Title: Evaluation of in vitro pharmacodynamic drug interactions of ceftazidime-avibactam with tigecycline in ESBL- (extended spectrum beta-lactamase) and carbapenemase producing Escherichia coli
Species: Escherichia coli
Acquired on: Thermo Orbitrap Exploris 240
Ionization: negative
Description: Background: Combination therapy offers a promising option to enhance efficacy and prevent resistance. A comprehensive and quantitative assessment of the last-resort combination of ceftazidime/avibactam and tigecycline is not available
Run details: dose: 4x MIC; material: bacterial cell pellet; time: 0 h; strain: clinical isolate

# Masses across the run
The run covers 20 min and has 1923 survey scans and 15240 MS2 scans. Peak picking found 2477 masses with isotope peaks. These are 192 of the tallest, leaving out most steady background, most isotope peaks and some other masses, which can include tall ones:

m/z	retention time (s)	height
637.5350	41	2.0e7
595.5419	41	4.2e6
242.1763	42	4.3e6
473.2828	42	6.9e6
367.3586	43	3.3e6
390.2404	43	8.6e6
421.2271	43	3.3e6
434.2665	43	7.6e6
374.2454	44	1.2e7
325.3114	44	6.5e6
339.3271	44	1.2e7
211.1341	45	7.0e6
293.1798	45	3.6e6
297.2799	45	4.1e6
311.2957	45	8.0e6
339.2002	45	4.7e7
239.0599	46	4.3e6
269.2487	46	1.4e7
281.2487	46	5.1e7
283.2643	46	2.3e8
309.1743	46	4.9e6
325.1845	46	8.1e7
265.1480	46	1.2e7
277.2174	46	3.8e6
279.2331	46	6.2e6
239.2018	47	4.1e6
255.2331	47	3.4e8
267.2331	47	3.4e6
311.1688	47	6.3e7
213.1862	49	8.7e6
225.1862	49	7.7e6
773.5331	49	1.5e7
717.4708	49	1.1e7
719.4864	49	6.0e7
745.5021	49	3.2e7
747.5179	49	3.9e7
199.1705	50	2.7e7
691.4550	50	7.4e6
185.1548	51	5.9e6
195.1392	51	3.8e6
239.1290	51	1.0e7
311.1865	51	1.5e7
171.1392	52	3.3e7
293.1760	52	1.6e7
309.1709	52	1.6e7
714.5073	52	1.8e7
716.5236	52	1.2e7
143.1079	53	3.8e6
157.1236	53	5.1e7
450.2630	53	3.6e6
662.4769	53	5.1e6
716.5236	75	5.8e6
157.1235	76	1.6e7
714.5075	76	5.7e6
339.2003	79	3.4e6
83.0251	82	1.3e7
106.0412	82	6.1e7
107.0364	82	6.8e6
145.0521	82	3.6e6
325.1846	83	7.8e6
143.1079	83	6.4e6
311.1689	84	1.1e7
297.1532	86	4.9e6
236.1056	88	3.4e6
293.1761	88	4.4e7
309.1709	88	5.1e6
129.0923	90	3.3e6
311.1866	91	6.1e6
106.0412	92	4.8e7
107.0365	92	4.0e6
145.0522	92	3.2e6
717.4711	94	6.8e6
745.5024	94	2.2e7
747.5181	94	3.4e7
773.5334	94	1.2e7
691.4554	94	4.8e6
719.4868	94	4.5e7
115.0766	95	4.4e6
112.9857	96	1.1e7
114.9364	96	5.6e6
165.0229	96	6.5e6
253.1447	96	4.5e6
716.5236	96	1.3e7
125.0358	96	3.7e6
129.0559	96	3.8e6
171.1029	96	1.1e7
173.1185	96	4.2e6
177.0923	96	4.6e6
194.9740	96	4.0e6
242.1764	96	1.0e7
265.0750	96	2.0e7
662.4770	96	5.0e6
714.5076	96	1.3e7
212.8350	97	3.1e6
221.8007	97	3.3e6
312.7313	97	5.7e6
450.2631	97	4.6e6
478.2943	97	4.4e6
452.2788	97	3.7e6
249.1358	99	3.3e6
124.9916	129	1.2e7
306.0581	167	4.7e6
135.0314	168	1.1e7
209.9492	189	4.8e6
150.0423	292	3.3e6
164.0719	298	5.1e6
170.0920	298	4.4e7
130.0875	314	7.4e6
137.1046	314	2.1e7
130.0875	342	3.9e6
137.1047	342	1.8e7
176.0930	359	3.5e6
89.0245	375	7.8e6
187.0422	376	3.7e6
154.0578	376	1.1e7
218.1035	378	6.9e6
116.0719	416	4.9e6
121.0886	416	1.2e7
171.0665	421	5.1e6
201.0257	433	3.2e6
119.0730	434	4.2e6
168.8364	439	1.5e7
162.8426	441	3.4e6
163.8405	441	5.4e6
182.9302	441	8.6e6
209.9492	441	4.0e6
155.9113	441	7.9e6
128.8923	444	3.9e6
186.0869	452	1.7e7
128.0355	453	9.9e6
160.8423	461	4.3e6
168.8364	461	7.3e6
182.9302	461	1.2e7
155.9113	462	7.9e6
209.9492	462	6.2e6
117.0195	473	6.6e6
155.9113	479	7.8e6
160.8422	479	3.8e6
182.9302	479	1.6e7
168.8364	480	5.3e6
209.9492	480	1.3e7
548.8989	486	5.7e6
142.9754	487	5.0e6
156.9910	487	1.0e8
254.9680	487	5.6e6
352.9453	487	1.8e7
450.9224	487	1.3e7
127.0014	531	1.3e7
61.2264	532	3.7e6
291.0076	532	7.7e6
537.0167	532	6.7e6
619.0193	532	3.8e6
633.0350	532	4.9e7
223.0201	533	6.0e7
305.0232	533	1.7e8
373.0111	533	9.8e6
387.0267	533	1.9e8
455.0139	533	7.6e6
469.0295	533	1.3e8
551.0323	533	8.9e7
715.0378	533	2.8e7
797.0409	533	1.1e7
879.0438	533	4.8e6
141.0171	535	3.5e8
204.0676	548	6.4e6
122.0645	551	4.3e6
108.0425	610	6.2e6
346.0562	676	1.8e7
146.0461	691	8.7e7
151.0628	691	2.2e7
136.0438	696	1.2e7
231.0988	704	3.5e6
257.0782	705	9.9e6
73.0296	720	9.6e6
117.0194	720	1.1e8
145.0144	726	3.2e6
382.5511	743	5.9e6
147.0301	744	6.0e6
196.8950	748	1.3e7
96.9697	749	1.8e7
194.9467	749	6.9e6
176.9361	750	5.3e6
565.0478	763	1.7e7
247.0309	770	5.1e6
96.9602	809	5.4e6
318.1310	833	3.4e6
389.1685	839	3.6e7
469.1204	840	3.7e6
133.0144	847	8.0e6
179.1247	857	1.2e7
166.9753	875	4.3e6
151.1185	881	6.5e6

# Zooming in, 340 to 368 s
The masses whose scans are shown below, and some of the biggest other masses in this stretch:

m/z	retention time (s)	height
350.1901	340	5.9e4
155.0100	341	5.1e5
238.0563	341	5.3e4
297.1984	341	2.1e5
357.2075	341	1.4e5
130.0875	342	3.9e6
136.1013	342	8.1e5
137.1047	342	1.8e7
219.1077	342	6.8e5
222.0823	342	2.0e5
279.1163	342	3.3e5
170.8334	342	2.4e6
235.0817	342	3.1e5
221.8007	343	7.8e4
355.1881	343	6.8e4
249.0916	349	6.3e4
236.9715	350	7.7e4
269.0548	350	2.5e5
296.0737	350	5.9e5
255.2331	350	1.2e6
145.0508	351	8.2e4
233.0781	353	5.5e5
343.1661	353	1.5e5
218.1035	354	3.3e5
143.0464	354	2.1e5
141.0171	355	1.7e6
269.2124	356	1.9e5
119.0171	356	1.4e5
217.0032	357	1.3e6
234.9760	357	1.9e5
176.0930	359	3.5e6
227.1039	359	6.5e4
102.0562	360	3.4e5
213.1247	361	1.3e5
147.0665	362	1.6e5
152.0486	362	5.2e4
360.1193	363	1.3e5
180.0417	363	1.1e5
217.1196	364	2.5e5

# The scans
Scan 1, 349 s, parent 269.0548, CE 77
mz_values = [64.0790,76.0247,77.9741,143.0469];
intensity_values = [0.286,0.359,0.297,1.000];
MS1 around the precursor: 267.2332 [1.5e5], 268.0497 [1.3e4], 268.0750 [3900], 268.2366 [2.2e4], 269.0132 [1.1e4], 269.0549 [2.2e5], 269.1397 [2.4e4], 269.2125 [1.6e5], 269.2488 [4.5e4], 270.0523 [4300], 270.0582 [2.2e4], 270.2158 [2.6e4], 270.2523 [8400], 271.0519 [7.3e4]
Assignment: The ion is C8H14ClN2O6-. This ion alone may not settle the call. (p = 0.95)

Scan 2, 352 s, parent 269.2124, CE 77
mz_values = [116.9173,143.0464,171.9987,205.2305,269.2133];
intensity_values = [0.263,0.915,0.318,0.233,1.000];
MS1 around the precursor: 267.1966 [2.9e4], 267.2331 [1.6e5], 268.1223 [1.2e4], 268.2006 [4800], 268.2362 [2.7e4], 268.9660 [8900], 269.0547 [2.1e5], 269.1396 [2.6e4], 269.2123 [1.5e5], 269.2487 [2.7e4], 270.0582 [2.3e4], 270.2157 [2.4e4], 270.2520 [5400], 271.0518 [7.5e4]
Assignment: Ion formula probably C16H29O3-. Some main peaks are unassigned, so the spectrum may be mixed. The spectrum may be mixed.

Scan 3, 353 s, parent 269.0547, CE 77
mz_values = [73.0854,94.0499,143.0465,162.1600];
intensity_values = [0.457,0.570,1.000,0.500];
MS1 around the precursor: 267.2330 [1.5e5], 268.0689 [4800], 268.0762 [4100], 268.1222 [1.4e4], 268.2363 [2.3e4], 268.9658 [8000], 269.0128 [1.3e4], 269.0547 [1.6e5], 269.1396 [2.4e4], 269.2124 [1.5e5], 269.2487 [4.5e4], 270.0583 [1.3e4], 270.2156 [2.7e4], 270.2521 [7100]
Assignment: The ion is C8H14ClN2O6-. This ion alone may not settle the call. The spectrum may be mixed.

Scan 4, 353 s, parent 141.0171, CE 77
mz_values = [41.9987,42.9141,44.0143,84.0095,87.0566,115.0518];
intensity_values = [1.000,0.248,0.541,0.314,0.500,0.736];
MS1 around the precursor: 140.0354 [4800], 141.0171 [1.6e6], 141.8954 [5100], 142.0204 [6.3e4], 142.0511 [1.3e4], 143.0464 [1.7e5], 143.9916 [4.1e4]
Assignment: Ion formula probably C4H6NaO4-. This ion alone may not settle the call. Some main peaks are unassigned, so the spectrum may be mixed.

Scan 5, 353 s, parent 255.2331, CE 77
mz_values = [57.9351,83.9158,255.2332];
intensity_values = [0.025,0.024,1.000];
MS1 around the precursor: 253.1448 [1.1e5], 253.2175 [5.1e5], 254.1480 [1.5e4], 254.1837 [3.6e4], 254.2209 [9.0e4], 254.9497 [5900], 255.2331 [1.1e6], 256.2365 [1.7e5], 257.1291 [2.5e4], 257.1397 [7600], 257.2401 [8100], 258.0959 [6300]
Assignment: Ion formula probably C16H31O2-. A better scan would help confirm this.

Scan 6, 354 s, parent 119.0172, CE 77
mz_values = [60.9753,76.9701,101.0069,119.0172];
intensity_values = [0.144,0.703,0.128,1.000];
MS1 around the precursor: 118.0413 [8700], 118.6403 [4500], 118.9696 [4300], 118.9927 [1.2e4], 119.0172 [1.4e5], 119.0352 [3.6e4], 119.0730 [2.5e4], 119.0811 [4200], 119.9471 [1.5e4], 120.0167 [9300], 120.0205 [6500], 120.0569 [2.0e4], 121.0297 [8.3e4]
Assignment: Neutral losses: H2O to 101.0069, C3H6 to 76.9701. Peaks explained: 101.0069 C4H5OS-, 76.9701 CHO2S-, 60.9753 CHOS-. Ion formula probably C4H7O2S-. (p = 0.51)

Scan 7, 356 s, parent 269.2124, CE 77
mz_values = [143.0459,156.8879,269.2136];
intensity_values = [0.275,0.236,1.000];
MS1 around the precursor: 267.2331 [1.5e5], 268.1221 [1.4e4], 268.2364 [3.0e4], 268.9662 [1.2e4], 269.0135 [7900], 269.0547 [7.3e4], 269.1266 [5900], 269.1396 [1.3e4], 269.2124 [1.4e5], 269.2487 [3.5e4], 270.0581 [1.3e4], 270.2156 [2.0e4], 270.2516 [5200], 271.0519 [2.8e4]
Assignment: Ion formula probably C16H29O3-. A better scan would help confirm this. The spectrum may be mixed.

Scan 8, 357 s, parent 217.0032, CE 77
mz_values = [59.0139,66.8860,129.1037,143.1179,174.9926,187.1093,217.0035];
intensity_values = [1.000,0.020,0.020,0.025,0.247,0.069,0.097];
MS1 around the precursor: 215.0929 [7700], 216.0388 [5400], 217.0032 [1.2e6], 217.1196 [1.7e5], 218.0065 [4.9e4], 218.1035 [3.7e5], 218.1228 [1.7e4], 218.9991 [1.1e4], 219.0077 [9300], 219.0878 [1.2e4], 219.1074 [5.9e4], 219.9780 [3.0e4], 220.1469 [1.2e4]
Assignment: Neutral losses: C2H2O to 174.9926. Ion formula probably C4H9O8S-. This ion alone may not settle the call. (p = 0.69)

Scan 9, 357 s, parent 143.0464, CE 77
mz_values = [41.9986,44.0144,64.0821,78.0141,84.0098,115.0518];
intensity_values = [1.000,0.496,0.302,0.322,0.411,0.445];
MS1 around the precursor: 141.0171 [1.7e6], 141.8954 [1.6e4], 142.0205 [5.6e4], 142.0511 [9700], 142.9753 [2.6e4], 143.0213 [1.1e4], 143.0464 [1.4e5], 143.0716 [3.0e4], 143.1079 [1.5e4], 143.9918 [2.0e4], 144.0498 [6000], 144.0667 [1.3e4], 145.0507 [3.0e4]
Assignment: Fragment formulas: 115.0518 C4H7N2O2-, 84.0098 C3H2NO2-, 44.0144 CH2NO-, 41.9986 CNO-. C5H7N2O3-; most likely C5H8N2O3 as [M-H]-. No structure assigned. (p = 0.92).
Candidates for C5H8N2O3 [M-H]-, with the chance of each: 8% N-(4-hydroxy-2-oxopyrrolidin-3-yl)formamide, O=CNC1C(=O)NCC1O; 8% 2-formamido-N-(2-oxoethyl)acetamide, O=CCNC(=O)CNC=O; 3% O=CNCC(=O)CNC=O (in silico); 81% other

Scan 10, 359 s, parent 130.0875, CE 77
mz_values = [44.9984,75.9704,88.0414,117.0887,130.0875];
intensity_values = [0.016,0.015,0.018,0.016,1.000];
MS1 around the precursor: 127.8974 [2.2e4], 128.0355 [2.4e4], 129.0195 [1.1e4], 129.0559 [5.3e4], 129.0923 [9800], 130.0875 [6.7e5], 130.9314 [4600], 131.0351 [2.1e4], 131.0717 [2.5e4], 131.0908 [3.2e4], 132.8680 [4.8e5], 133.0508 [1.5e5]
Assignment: Neutral losses: C3H6 to 88.0414. The ion is C6H12NO2-. A better scan would help confirm this. (p = 0.93)

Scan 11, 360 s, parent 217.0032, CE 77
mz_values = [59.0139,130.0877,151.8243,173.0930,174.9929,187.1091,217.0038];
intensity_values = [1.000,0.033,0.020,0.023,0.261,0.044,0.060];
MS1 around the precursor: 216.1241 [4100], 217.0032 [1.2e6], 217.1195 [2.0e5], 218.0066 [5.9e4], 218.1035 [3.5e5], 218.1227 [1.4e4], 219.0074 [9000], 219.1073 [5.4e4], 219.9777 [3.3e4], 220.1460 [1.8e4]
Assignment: Neutral losses: C2H2O to 174.9929. Formula candidates: C4H11O6P2-, score 0.28. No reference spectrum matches.

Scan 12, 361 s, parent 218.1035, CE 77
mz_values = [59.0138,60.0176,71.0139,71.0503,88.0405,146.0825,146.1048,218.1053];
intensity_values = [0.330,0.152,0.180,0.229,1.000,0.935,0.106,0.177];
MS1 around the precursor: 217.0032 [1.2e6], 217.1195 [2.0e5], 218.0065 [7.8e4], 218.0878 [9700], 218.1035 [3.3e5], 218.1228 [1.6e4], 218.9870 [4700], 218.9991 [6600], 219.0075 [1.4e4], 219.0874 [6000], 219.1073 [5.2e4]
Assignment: Assigned product ions: 146.0825 C6H12NO3-, 88.0405 C3H6NO2-, 71.0503 C4H7O-, 59.0138 C2H3O2-. [M-H]-, C9H17NO5, CC(C)(CO)C(O)C(=O)NCCC(=O)O, pantothenic acid [level 2] Isomers are not excluded.

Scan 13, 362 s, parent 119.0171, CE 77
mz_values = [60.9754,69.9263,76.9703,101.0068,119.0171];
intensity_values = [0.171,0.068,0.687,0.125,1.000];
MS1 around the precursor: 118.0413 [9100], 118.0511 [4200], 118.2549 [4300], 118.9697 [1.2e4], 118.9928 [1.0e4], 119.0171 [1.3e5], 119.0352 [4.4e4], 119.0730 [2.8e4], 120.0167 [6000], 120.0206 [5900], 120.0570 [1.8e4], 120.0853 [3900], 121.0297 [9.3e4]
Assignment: Neutral losses: H2O to 101.0068, C3H6 to 76.9703. Peaks explained: 101.0068 C4H5OS-, 76.9703 CHO2S-, 60.9754 CHOS-. Ion formula probably C4H7O2S-. (p = 0.51)

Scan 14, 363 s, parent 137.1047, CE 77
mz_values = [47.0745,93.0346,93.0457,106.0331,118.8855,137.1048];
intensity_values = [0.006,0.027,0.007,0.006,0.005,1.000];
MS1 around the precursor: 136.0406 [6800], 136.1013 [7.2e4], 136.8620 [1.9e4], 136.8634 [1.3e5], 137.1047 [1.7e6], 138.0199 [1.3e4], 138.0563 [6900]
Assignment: No formula scored well. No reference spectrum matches.

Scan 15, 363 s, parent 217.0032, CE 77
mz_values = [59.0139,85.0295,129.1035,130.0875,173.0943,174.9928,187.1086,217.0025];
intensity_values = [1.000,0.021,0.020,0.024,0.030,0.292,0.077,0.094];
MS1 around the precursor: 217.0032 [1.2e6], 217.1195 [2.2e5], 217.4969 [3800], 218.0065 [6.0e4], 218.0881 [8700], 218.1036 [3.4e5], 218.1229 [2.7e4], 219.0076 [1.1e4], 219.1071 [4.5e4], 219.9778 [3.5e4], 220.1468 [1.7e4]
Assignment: Neutral losses: C2H2O to 174.9928. Formula candidates: C4H11O6P2-, score 0.34. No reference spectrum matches.

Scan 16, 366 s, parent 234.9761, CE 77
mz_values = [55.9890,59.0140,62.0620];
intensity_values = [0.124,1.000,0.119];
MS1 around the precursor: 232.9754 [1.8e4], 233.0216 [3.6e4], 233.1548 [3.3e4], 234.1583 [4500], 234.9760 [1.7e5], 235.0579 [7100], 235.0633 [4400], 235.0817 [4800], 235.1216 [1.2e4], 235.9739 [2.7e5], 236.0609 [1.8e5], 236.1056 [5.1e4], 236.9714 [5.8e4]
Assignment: Likely inorganic or metal-containing ion. A better scan would help confirm this. (p = 0.78)

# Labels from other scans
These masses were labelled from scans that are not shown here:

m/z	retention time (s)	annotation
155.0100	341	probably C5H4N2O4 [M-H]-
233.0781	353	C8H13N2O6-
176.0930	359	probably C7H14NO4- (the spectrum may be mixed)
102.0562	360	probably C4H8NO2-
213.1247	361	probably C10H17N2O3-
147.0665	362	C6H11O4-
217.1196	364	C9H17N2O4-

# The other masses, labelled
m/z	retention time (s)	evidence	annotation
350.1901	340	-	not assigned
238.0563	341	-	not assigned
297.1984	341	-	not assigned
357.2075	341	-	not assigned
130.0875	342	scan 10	probably C6H12NO2-
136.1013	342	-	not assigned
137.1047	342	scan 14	not assigned
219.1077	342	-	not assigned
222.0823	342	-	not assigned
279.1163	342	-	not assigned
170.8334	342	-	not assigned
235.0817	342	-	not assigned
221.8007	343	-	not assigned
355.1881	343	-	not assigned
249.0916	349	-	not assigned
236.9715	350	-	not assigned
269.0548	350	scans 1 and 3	probably C8H14ClN2O6-
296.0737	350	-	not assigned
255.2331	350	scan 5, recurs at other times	tentatively C16H31O2- (perhaps background, or a peak's tail)
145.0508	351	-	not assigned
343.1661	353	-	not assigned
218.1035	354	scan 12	putatively pantothenic acid, C9H17NO5 [M-H]-
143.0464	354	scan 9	probably C5H8N2O3 [M-H]-
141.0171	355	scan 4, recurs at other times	tentatively C4H6NaO4- (the spectrum may be mixed) (perhaps background, or a peak's tail)
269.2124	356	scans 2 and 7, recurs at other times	tentatively C16H29O3- (the spectrum may be mixed) (perhaps background, or a peak's tail)
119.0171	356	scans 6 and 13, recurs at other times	tentatively C4H7O2S- (perhaps background, or a peak's tail)
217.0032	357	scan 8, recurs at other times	tentatively C4H9O8S- (perhaps background, or a peak's tail)
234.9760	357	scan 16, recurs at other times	probably an inorganic or metal-containing ion (perhaps background, or a peak's tail)
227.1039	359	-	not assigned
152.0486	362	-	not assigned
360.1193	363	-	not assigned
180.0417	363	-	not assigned